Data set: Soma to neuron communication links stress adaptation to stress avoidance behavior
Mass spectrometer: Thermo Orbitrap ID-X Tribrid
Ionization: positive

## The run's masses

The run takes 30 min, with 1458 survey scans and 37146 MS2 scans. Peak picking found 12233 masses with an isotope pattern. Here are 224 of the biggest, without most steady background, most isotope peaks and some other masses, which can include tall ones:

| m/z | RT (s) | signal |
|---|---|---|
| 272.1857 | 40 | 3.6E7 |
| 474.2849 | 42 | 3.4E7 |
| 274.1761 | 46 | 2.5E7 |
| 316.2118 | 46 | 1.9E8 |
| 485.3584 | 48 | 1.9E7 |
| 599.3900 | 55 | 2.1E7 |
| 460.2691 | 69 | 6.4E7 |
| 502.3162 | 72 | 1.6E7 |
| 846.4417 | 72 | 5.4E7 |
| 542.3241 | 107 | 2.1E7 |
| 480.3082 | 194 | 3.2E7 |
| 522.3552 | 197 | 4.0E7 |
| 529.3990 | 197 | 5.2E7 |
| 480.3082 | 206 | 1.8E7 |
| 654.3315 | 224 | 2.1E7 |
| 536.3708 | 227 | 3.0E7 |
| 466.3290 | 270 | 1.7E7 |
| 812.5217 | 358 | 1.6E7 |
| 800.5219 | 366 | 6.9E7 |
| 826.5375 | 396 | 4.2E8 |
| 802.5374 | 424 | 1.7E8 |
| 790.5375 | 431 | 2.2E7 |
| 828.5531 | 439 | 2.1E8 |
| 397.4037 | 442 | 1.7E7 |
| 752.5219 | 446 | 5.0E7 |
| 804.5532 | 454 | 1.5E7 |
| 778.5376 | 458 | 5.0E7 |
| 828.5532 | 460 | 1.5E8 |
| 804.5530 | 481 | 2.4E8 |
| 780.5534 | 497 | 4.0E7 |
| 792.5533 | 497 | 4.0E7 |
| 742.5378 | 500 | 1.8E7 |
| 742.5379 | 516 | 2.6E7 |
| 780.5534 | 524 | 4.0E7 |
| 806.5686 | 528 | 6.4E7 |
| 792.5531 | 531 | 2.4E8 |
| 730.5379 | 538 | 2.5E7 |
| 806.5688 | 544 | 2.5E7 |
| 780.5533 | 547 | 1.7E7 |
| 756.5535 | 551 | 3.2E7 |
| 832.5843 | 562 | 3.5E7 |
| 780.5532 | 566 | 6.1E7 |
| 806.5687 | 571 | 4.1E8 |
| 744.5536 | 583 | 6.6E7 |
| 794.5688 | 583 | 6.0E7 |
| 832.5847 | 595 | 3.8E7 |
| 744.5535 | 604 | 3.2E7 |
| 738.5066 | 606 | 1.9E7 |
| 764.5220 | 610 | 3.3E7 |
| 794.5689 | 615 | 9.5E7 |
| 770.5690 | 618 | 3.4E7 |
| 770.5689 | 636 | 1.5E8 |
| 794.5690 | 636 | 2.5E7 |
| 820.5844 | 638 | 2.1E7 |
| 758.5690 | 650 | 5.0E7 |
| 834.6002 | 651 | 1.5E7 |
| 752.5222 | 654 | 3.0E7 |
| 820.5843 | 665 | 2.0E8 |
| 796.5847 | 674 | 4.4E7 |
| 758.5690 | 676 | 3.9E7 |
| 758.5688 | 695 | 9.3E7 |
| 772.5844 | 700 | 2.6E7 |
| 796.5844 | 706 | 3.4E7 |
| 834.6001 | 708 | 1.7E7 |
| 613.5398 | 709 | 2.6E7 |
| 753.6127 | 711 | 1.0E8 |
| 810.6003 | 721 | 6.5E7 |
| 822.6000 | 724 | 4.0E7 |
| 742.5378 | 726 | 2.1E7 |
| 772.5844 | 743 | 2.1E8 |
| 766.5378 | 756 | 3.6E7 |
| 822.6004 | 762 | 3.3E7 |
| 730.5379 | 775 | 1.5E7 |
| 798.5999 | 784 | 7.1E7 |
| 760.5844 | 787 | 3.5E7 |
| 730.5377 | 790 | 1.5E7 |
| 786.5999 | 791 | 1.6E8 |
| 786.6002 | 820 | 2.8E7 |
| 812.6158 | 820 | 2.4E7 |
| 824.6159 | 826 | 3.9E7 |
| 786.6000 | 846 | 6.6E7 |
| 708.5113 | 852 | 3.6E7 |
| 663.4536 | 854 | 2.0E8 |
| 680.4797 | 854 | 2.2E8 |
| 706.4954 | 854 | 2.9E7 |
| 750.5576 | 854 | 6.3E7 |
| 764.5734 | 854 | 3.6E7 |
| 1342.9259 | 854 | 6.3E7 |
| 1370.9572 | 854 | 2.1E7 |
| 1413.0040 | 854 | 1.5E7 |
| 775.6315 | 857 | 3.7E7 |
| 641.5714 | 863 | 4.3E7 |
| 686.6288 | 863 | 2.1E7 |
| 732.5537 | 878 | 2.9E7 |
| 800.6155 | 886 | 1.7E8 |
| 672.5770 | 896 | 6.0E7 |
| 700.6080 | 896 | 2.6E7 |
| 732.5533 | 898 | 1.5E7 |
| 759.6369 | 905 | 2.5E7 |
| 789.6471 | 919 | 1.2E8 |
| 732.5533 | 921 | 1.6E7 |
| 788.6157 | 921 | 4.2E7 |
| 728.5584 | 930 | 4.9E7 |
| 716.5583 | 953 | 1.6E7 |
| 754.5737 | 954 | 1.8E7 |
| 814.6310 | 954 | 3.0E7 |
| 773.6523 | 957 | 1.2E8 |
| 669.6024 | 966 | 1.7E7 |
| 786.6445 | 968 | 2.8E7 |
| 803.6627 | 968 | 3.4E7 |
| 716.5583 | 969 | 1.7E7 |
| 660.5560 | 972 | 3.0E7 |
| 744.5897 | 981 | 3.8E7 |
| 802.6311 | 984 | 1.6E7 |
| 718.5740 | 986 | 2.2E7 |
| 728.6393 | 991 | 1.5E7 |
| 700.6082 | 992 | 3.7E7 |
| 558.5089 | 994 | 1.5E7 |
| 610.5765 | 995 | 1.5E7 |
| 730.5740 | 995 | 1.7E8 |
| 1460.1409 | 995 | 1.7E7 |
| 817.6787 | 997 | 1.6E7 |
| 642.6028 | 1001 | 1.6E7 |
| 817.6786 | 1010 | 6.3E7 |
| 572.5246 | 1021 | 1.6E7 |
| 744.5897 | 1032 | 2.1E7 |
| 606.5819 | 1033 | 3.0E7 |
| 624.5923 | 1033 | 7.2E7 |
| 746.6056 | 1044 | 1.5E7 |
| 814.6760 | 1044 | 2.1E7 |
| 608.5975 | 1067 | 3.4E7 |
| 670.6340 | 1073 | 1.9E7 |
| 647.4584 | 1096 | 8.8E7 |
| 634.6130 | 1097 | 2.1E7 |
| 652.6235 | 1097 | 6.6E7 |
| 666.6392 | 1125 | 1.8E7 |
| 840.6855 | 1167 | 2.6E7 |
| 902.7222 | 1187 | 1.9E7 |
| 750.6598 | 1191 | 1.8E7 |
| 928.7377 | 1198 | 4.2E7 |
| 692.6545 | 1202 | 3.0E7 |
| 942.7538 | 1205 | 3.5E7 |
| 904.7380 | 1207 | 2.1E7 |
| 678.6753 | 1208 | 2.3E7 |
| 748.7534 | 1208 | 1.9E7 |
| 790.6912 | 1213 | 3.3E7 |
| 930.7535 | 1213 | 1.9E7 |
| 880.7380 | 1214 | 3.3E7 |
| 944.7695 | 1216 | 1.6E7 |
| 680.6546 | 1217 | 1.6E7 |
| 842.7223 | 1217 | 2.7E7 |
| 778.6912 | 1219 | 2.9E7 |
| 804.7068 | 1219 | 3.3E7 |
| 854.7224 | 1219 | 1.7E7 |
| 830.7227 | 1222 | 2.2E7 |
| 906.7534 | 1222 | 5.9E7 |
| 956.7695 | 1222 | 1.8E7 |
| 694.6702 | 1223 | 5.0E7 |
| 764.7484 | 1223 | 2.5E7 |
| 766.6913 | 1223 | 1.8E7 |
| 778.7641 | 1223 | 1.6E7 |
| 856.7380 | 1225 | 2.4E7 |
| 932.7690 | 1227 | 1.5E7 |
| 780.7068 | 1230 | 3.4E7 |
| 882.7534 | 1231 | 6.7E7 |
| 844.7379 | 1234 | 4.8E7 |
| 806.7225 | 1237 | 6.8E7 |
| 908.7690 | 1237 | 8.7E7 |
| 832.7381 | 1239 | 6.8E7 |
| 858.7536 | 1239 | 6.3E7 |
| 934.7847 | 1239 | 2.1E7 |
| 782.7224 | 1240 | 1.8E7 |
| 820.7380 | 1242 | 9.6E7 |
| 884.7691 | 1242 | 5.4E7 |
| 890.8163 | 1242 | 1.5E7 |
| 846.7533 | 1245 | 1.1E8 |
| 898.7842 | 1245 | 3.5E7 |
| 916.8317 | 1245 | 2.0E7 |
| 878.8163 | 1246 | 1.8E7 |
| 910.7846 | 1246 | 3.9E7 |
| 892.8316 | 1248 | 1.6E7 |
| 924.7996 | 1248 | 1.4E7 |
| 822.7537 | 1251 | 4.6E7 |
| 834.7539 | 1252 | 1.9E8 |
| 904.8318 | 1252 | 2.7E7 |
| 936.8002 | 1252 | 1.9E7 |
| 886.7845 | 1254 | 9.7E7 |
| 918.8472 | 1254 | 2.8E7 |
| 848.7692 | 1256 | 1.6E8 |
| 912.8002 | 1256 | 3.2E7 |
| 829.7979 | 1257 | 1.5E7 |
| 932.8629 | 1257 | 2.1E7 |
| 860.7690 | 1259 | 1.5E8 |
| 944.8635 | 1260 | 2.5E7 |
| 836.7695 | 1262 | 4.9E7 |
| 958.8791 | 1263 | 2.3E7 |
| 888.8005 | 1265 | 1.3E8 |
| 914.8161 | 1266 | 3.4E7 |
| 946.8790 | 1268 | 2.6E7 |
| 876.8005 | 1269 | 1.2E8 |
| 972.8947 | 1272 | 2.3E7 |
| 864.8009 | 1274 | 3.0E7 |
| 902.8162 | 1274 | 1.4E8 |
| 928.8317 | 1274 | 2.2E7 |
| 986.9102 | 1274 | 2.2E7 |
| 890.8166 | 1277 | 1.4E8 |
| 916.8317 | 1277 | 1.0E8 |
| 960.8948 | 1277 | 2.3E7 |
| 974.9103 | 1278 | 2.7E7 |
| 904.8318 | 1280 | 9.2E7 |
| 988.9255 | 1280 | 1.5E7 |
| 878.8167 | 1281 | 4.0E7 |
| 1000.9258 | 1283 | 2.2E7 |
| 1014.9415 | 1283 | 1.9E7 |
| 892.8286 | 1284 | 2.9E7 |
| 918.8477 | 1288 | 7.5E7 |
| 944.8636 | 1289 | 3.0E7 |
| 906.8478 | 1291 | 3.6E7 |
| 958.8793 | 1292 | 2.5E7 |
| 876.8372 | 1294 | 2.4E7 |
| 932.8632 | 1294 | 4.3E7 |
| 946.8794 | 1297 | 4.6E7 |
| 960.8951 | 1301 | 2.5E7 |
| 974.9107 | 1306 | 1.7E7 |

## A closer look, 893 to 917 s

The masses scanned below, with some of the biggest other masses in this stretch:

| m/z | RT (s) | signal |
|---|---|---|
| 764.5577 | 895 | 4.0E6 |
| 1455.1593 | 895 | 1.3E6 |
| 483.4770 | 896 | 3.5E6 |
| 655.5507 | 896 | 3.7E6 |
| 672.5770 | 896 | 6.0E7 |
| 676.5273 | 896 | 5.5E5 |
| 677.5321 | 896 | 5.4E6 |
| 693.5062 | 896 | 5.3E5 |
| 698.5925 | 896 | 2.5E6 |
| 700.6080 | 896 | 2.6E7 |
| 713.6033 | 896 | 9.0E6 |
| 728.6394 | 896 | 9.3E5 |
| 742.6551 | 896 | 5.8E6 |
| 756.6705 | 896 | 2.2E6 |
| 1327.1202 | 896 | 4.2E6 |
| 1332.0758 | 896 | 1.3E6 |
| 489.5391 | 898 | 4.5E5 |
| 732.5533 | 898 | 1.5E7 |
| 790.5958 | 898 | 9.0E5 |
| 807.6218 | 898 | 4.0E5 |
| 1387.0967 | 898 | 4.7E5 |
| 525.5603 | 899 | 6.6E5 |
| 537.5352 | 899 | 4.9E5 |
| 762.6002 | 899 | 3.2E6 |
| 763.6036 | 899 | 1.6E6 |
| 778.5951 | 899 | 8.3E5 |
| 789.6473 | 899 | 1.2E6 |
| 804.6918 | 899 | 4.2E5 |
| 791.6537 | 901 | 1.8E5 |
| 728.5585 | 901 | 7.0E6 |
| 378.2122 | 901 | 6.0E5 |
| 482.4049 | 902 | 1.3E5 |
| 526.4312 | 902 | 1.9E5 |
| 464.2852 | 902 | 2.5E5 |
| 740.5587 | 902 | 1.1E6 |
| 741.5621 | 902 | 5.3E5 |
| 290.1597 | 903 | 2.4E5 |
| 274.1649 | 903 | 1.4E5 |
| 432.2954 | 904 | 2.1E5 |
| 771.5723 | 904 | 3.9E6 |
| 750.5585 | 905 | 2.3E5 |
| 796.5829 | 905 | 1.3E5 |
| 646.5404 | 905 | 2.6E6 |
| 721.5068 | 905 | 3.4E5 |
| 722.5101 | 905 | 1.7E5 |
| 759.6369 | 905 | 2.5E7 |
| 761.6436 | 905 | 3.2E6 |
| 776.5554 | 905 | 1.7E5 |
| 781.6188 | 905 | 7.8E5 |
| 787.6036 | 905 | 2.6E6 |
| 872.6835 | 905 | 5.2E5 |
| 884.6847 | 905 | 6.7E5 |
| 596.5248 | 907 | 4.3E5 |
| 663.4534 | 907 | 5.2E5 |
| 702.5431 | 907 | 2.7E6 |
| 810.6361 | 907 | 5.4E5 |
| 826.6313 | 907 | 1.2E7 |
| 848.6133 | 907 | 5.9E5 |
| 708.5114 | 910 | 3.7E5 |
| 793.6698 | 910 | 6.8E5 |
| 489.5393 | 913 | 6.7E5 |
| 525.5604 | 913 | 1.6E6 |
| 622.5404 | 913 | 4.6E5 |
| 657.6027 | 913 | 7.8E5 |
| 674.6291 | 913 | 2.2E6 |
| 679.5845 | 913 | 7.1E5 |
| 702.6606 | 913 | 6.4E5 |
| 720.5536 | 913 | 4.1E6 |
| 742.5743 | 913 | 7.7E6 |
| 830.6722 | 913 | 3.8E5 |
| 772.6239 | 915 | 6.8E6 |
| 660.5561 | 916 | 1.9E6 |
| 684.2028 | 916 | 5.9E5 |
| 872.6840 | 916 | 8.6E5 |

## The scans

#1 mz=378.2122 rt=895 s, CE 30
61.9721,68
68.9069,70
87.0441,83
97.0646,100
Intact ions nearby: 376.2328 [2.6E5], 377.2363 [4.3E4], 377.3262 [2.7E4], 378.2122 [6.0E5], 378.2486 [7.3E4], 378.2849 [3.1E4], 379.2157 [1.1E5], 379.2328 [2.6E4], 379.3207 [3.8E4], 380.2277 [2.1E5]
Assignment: Likely formula C17H28O8 ([M+NH4]+, ion C17H32NO8+). A better scan would help confirm this.
Assigned peaks:
- 87.0441 C4H7O2+
- 97.0646 C6H9O+

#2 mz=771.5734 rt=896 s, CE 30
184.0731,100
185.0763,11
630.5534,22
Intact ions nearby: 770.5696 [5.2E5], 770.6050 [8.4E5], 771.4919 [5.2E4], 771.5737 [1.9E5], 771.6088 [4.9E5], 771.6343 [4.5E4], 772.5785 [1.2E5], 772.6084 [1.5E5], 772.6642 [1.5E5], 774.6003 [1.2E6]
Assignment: The ion is C43H81NO8P+. Class: Glycerophospholipids. What was isolated is the M+1 isotope of that ion. The spectrum may be mixed.

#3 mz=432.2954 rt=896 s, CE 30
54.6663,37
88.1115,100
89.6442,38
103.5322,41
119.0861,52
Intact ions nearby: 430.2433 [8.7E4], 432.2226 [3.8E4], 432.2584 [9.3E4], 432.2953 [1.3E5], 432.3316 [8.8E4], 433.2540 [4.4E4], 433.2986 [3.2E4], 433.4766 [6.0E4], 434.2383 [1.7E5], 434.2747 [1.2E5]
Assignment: Ion formula probably C22H42NO7+. A better scan would help confirm this. The spectrum may be mixed.
Assigned peaks:
- 88.1115 C5H14N+
- 119.0861 C9H11+

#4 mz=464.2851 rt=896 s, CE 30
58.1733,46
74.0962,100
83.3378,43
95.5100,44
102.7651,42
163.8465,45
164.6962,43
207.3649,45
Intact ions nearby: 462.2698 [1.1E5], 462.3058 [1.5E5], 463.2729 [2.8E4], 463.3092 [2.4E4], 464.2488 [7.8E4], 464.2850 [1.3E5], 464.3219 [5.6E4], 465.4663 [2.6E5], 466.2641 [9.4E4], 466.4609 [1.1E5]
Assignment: Ion formula probably C22H42NO9+. This ion alone may not settle the call. Some main peaks are unassigned, so the spectrum may be mixed. The spectrum may be mixed.

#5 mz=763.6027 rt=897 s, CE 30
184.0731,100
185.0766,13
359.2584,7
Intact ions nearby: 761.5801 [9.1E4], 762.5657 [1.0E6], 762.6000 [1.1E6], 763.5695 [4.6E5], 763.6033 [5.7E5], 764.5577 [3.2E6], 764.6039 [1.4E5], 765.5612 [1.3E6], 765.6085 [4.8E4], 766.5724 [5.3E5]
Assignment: Likely the lipid PC 34:0 (C42H84NO8P, [M+H]+). What was isolated is the M+1 isotope of that ion.

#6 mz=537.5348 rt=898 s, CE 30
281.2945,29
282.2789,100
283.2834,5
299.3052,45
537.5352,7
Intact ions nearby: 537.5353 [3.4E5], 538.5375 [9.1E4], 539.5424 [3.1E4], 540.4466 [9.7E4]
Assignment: Tentatively N-[2-(hexadecanoylamino)ethyl]hexadecanamide, CCCCCCCCCCCCCCCC(=O)NCCNC(=O)CCCCCCCCCCCCCCC or a related isomer (C34H68N2O2, [M+H]+). Class: Fatty Acyls.
Assigned peaks:
- 281.2945 C18H37N2+
- 282.2789 C18H36NO+
- 299.3052 C18H39N2O+
- 537.5352 precursor

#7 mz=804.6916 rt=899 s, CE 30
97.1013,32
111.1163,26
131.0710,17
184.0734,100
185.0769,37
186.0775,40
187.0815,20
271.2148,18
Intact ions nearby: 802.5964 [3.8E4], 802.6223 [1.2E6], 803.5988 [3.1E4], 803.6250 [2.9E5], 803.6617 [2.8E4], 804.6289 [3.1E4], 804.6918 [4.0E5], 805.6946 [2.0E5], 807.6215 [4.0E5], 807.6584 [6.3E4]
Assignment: Low-mass fragments fit 111.1163 C8H15+, 97.1013 C7H13+. Formula: undetermined. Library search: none.

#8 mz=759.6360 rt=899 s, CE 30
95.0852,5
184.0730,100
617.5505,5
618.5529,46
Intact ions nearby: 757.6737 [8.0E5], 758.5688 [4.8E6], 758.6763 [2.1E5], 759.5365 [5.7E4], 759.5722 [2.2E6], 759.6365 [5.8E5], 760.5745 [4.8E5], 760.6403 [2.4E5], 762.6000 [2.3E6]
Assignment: [M+H]+ of SM 38:1;O2, C43H87N2O6P.
Assigned peaks:
- 95.0852 C7H11+
- 184.0730 C5H15NO4P+

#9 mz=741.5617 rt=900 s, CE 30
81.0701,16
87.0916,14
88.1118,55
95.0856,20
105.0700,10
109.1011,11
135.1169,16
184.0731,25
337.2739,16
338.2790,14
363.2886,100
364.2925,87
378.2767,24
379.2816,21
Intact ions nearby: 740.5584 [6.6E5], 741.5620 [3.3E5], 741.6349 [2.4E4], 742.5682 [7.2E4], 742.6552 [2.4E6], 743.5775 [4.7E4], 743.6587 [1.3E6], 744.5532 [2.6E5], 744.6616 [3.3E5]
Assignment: Ion formula probably C42H79NO7P+.

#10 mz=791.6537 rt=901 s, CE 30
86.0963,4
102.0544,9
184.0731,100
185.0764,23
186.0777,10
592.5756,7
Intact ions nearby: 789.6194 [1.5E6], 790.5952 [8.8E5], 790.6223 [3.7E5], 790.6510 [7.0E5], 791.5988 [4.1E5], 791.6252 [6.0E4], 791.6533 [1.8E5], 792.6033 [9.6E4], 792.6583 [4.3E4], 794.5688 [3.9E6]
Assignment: Tentatively the lipid PC O-36:2 (C44H86NO7P, [M+NH4]+). What was isolated is the M+2 isotope of that ion. The spectrum may be mixed.

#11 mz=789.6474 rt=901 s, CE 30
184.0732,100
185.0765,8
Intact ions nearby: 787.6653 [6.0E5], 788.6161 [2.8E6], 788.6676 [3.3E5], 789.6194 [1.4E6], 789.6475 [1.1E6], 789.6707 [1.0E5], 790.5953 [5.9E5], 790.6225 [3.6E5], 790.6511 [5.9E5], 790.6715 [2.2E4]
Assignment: Ion formula probably C44H90N2O7P+. The spectrum may be mixed.
Assigned peaks:
- 184.0732 C5H15NO4P+

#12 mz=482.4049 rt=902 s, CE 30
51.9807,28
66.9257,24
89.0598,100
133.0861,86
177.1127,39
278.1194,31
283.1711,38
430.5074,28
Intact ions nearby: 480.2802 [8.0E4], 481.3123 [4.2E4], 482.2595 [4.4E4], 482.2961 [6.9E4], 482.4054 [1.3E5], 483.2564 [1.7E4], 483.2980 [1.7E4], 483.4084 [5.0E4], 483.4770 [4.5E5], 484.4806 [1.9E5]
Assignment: Likely formula C25H52O7 ([M+NH4]+, ion C25H56NO7+). Class: Organooxygen compounds. A better scan would help confirm this.

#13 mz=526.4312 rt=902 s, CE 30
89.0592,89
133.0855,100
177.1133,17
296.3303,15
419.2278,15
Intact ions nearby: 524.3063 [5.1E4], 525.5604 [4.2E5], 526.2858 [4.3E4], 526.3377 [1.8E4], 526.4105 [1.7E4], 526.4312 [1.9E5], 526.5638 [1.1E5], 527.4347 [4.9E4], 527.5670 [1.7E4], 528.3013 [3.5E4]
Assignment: Likely formula C27H56O8 ([M+NH4]+, ion C27H60NO8+).

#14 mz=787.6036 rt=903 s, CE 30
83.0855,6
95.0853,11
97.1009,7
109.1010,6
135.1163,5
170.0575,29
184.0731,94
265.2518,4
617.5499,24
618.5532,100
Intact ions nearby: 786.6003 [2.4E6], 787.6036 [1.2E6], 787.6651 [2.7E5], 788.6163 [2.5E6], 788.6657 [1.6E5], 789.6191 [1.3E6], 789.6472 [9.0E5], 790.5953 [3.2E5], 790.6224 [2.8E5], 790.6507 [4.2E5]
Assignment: The ion is C44H85NO8P+. Class: Glycerophospholipids. What was isolated is the M+1 isotope of that ion.

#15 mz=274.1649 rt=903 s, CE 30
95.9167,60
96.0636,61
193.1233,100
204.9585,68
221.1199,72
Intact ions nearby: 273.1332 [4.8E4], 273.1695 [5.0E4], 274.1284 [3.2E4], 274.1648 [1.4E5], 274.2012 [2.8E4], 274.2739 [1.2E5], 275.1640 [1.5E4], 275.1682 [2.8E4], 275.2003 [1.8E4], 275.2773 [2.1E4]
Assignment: Ion formula probably C13H24NO5+. A better scan would help confirm this. The spectrum may be mixed.

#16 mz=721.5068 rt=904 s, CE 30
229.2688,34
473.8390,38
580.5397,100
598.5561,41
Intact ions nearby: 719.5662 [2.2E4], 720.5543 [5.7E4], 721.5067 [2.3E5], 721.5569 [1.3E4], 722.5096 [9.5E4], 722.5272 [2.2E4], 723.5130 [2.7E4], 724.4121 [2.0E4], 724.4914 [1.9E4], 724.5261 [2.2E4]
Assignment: Ion formula probably C44H70N2O4P+. This ion alone may not settle the call. Some main peaks are unassigned, so the spectrum may be mixed.

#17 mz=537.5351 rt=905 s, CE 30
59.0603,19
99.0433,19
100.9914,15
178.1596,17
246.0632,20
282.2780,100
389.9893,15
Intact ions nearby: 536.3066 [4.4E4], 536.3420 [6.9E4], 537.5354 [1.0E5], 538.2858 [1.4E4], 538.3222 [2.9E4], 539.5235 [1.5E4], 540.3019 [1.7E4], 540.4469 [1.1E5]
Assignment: Ion formula probably C34H69N2O2+.
Candidates for C34H68N2O2 [M+H]+, with the chance of each:
- N-[2-(hexadecanoylamino)ethyl]hexadecanamide, CCCCCCCCCCCCCCCC(=O)NCCNC(=O)CCCCCCCCCCCCCCC 23%
- none of these 77%
Assigned peaks:
- 59.0603 C2H7N2+
- 99.0433 C5H7O2+
- 178.1596 C12H20N+
- 282.2780 C18H36NO+

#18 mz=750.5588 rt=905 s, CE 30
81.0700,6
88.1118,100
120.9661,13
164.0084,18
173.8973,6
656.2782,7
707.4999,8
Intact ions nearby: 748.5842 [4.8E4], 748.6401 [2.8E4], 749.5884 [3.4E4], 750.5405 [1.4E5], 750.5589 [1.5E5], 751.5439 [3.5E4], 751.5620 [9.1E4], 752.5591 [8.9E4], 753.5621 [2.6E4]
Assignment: Low-mass fragments fit 88.1118 C5H14N+, 81.0700 C6H9+. Formula: undetermined. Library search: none.

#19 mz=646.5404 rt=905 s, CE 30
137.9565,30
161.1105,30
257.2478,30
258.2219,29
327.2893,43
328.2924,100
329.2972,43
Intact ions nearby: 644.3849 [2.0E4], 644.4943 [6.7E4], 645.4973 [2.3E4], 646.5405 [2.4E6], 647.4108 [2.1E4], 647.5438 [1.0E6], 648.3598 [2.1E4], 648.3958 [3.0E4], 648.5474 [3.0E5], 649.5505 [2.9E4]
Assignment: Ion formula probably C40H72NO5+. A better scan would help confirm this. Some main peaks are unassigned, so the spectrum may be mixed.

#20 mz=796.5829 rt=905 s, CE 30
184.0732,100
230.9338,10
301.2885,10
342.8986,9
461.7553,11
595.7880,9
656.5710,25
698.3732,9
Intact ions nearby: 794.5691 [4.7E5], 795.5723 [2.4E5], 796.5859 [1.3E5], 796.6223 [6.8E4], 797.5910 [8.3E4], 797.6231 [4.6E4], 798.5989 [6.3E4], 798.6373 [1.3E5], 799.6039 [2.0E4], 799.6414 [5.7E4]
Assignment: Likely formula C45H82NO8P ([M+H]+, ion C45H83NO8P+). Class: Glycerophospholipids. A better scan would help confirm this.
Assigned peaks:
- 184.0732 C5H15NO4P+
- 301.2885 C22H37+
- 656.5710 C39H79NO4P+ (loss of C6H4O4)

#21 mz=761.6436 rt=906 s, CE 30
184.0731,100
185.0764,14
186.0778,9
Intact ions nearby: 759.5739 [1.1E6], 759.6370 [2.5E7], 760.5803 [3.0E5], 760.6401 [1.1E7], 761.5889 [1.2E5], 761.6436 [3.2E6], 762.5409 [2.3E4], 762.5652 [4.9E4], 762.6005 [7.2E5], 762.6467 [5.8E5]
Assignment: [M+H]+ of SM 38:1;O2, C43H87N2O6P. What was isolated is the M+2 isotope of that ion.

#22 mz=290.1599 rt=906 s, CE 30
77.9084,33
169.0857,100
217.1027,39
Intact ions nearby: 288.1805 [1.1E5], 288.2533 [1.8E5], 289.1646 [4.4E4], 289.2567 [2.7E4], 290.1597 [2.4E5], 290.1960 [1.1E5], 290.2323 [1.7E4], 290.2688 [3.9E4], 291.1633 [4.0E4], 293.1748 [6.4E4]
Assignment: Ion formula probably C13H24NO6+. A better scan would help confirm this.
Candidates for C13H23NO6 [M+H]+, with the chance of each:
- diethyl 2-[(2S)-4-methyl-1-nitropentan-2-yl]propanedioate, CCOC(=O)C(C(=O)OCC)C(CC(C)C)C[N+](=O)[O-] 21%
- none of these 79%
Assigned peaks:
- 169.0857 C9H13O3+ (loss of C4H11NO3)

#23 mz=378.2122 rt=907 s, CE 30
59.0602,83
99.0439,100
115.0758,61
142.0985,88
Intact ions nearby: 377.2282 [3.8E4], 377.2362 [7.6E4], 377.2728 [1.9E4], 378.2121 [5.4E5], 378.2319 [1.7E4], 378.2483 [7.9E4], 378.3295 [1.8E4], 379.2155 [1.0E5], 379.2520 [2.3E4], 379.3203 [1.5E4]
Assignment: Likely formula C17H28O8 ([M+NH4]+, ion C17H32NO8+). A better scan would help confirm this.
Candidates for C17H28O8 [M+NH4]+, with the chance of each:
- C(OCC(COCC1CO1)(COCC1CO1)COCC1CO1)C1CO1 34%
- CCC(=O)OCC(COC(=O)CC)(COC(=O)CC)COC(=O)CC 5%
- none of these 61%
Assigned peaks:
- 99.0439 C5H7O2+
- 115.0758 C6H11O2+

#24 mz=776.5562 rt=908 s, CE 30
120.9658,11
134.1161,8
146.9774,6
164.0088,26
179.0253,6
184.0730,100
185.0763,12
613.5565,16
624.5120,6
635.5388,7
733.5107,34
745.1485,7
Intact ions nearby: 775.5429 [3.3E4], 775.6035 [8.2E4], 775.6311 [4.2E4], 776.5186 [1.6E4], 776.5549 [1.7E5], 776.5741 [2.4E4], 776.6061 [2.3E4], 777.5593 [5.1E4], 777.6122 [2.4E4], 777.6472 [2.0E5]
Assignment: Ion formula probably C43H80NNaO7P+. Class: Glycerophospholipids. This ion alone may not settle the call.
Assigned peaks:
- 164.0088 C2H8NNaO4P+
- 733.5107 C41H75NaO7P+ (loss of C2H5N)

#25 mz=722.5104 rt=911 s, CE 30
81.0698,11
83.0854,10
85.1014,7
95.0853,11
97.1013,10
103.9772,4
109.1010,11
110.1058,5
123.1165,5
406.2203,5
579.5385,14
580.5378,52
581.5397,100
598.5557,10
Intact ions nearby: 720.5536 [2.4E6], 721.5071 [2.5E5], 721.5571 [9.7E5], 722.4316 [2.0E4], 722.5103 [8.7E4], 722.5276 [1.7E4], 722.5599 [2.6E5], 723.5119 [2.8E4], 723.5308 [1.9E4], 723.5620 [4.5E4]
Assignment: Low-mass fragments fit 123.1165 C9H15+, 109.1010 C8H13+, 97.1013 C7H13+, 95.0853 C7H11+, 85.1014 C6H13+, 83.0854 C6H11+, 81.0698 C6H9+. Formula: undetermined. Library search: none. The spectrum may be mixed.

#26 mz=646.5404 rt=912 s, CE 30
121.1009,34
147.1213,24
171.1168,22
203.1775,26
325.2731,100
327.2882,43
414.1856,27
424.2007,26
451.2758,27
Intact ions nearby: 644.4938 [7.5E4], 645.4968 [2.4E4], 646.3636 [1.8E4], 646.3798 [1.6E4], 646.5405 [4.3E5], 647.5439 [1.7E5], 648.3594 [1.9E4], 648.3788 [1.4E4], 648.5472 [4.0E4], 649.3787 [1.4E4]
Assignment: Likely formula C40H68O5 ([M+NH4]+, ion C40H72NO5+).
Assigned peaks:
- 121.1009 C9H13+
- 171.1168 C13H15+
- 325.2731 C20H37O3+
- 327.2882 C20H39O3+

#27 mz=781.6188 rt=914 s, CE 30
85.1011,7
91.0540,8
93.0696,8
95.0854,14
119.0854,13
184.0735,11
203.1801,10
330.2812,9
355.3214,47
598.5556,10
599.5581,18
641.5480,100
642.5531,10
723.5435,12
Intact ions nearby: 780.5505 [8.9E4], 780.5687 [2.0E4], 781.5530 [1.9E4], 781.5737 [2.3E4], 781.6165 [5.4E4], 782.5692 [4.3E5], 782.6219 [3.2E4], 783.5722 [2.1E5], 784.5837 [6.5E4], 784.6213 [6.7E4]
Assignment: This mass peaks at the same time as that of scan 8, and the two masses fit one molecule, C43H87N2O6P, as [M+H]+ there and [M+Na]+ here. The ion is then C43H87N2NaO6P+.

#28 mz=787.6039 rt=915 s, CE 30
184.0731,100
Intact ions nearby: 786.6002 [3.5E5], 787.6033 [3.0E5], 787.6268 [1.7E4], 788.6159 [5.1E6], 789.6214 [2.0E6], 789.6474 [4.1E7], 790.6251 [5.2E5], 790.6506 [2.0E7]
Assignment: The ion is C44H85NO8P+. Class: Glycerophospholipids. What was isolated is the M+1 isotope of that ion.

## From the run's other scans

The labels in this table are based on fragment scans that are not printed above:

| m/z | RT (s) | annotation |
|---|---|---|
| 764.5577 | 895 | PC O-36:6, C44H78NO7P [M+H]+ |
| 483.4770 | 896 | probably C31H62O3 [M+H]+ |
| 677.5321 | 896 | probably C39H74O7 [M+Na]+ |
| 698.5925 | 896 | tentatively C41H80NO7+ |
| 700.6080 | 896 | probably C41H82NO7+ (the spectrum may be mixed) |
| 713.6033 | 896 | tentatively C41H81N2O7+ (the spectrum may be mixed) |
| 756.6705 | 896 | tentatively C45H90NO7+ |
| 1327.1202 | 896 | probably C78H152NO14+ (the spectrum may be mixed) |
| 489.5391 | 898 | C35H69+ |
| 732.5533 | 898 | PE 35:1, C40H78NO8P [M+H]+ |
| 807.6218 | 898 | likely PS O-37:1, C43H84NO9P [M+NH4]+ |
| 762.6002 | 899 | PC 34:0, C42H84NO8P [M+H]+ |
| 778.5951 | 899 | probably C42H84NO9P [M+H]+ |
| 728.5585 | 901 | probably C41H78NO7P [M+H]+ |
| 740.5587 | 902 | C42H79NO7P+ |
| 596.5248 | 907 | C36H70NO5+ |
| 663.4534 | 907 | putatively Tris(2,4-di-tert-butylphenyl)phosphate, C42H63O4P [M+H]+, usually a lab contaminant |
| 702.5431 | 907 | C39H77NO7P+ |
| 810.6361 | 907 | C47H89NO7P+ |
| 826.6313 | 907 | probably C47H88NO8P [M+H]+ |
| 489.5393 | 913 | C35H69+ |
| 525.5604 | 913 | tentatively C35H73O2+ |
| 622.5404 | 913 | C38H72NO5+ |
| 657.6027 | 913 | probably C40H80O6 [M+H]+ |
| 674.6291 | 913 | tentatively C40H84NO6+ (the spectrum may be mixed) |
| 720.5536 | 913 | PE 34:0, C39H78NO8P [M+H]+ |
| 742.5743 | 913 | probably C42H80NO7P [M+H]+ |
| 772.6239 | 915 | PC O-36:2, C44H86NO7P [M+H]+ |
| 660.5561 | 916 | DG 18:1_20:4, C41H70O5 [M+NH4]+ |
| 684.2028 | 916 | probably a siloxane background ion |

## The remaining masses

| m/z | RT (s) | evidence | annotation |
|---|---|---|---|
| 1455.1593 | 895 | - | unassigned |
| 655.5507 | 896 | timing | probably [M+H]+ of the molecule that gives 677.5321 (C39H74O7) |
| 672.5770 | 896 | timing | probably [M+NH4]+ of the molecule that gives 677.5321 (C39H74O7) |
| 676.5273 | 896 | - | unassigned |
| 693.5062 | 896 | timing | probably [M+K]+ of the molecule that gives 677.5321 (C39H74O7) |
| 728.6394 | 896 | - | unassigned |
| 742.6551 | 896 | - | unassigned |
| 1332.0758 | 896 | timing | probably [2M+Na]+ of the molecule that gives 677.5321 (C39H74O7) |
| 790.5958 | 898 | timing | probably [M+H]+ of the molecule that gives 807.6218 (likely PS O-37:1) |
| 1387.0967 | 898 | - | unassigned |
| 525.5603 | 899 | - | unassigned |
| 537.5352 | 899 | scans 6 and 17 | tentatively N-[2-(hexadecanoylamino)ethyl]hexadecanamide or an isomer, C34H68N2O2 [M+H]+, usually a lab contaminant |
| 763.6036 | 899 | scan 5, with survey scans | probably an isotope peak of 762.6002 |
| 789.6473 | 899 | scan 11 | tentatively C44H90N2O7P+ (the spectrum may be mixed) |
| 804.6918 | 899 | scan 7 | unassigned |
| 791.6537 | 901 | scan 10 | perhaps an isotope peak of C44H90N2O7P+ |
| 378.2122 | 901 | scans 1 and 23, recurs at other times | probably C17H28O8 [M+NH4]+ (perhaps background, or a peak's tail) |
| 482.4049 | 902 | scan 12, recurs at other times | probably C25H52O7 [M+NH4]+ (perhaps background, or a peak's tail) |
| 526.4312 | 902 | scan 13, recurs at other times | probably C27H56O8 [M+NH4]+ (perhaps background, or a peak's tail) |
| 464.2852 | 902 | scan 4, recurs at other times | tentatively C22H42NO9+ (the spectrum may be mixed) (perhaps background, or a peak's tail) |
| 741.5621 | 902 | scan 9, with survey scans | probably an isotope peak of 740.5587 |
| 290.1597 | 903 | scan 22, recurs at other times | tentatively C13H24NO6+ (perhaps background, or a peak's tail) |
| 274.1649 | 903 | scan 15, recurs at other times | tentatively C13H24NO5+ (the spectrum may be mixed) (perhaps background, or a peak's tail) |
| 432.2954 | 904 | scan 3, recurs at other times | tentatively C22H42NO7+ (the spectrum may be mixed) (perhaps background, or a peak's tail) |
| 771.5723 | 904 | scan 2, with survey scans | probably an isotope peak of 770.5688 |
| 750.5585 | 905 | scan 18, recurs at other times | unassigned (perhaps background, or a peak's tail) |
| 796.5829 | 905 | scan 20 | probably C45H82NO8P [M+H]+ |
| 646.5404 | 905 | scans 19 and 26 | probably C40H68O5 [M+NH4]+ |
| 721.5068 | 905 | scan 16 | tentatively C44H70N2O4P+ (the spectrum may be mixed) |
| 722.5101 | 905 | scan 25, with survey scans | probably an isotope peak of 721.5068 |
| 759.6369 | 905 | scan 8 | SM 38:1;O2, C43H87N2O6P [M+H]+ |
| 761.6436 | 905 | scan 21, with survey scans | probably an isotope peak of 759.6369 |
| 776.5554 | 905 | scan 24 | tentatively C43H80NNaO7P+ |
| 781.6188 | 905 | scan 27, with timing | probably [M+Na]+ of the molecule that gives 759.6369 (SM 38:1;O2) |
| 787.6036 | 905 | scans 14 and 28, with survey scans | probably an isotope peak of 786.6002 |
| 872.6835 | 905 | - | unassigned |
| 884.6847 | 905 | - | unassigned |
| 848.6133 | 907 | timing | probably [M+Na]+ of the molecule that gives 826.6313 (C47H88NO8P) |
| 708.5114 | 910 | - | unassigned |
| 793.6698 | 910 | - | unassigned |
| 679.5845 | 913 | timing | probably [M+Na]+ of the molecule that gives 657.6027 (C40H80O6) |
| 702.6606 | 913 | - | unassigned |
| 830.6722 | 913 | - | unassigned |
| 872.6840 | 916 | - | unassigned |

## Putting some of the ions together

- At 896 s, 5 masses probably come from one molecule, C39H74O7: 677.5321 [M+Na]+, 655.5507 [M+H]+, 672.5770 [M+NH4]+, 693.5062 [M+K]+ and 1332.0758 [2M+Na]+.
- At 898 s, 2 masses probably come from one molecule, likely PS O-37:1 (C43H84NO9P): 807.6218 [M+NH4]+ and 790.5958 [M+H]+.
- At 905 s, 2 masses probably come from one molecule, SM 38:1;O2 (C43H87N2O6P): 759.6369 [M+H]+ and 781.6188 [M+Na]+.
- At 907 s, 2 masses probably come from one molecule, C47H88NO8P: 826.6313 [M+H]+ and 848.6133 [M+Na]+.
- At 913 s, 2 masses probably come from one molecule, C40H80O6: 657.6027 [M+H]+ and 679.5845 [M+Na]+.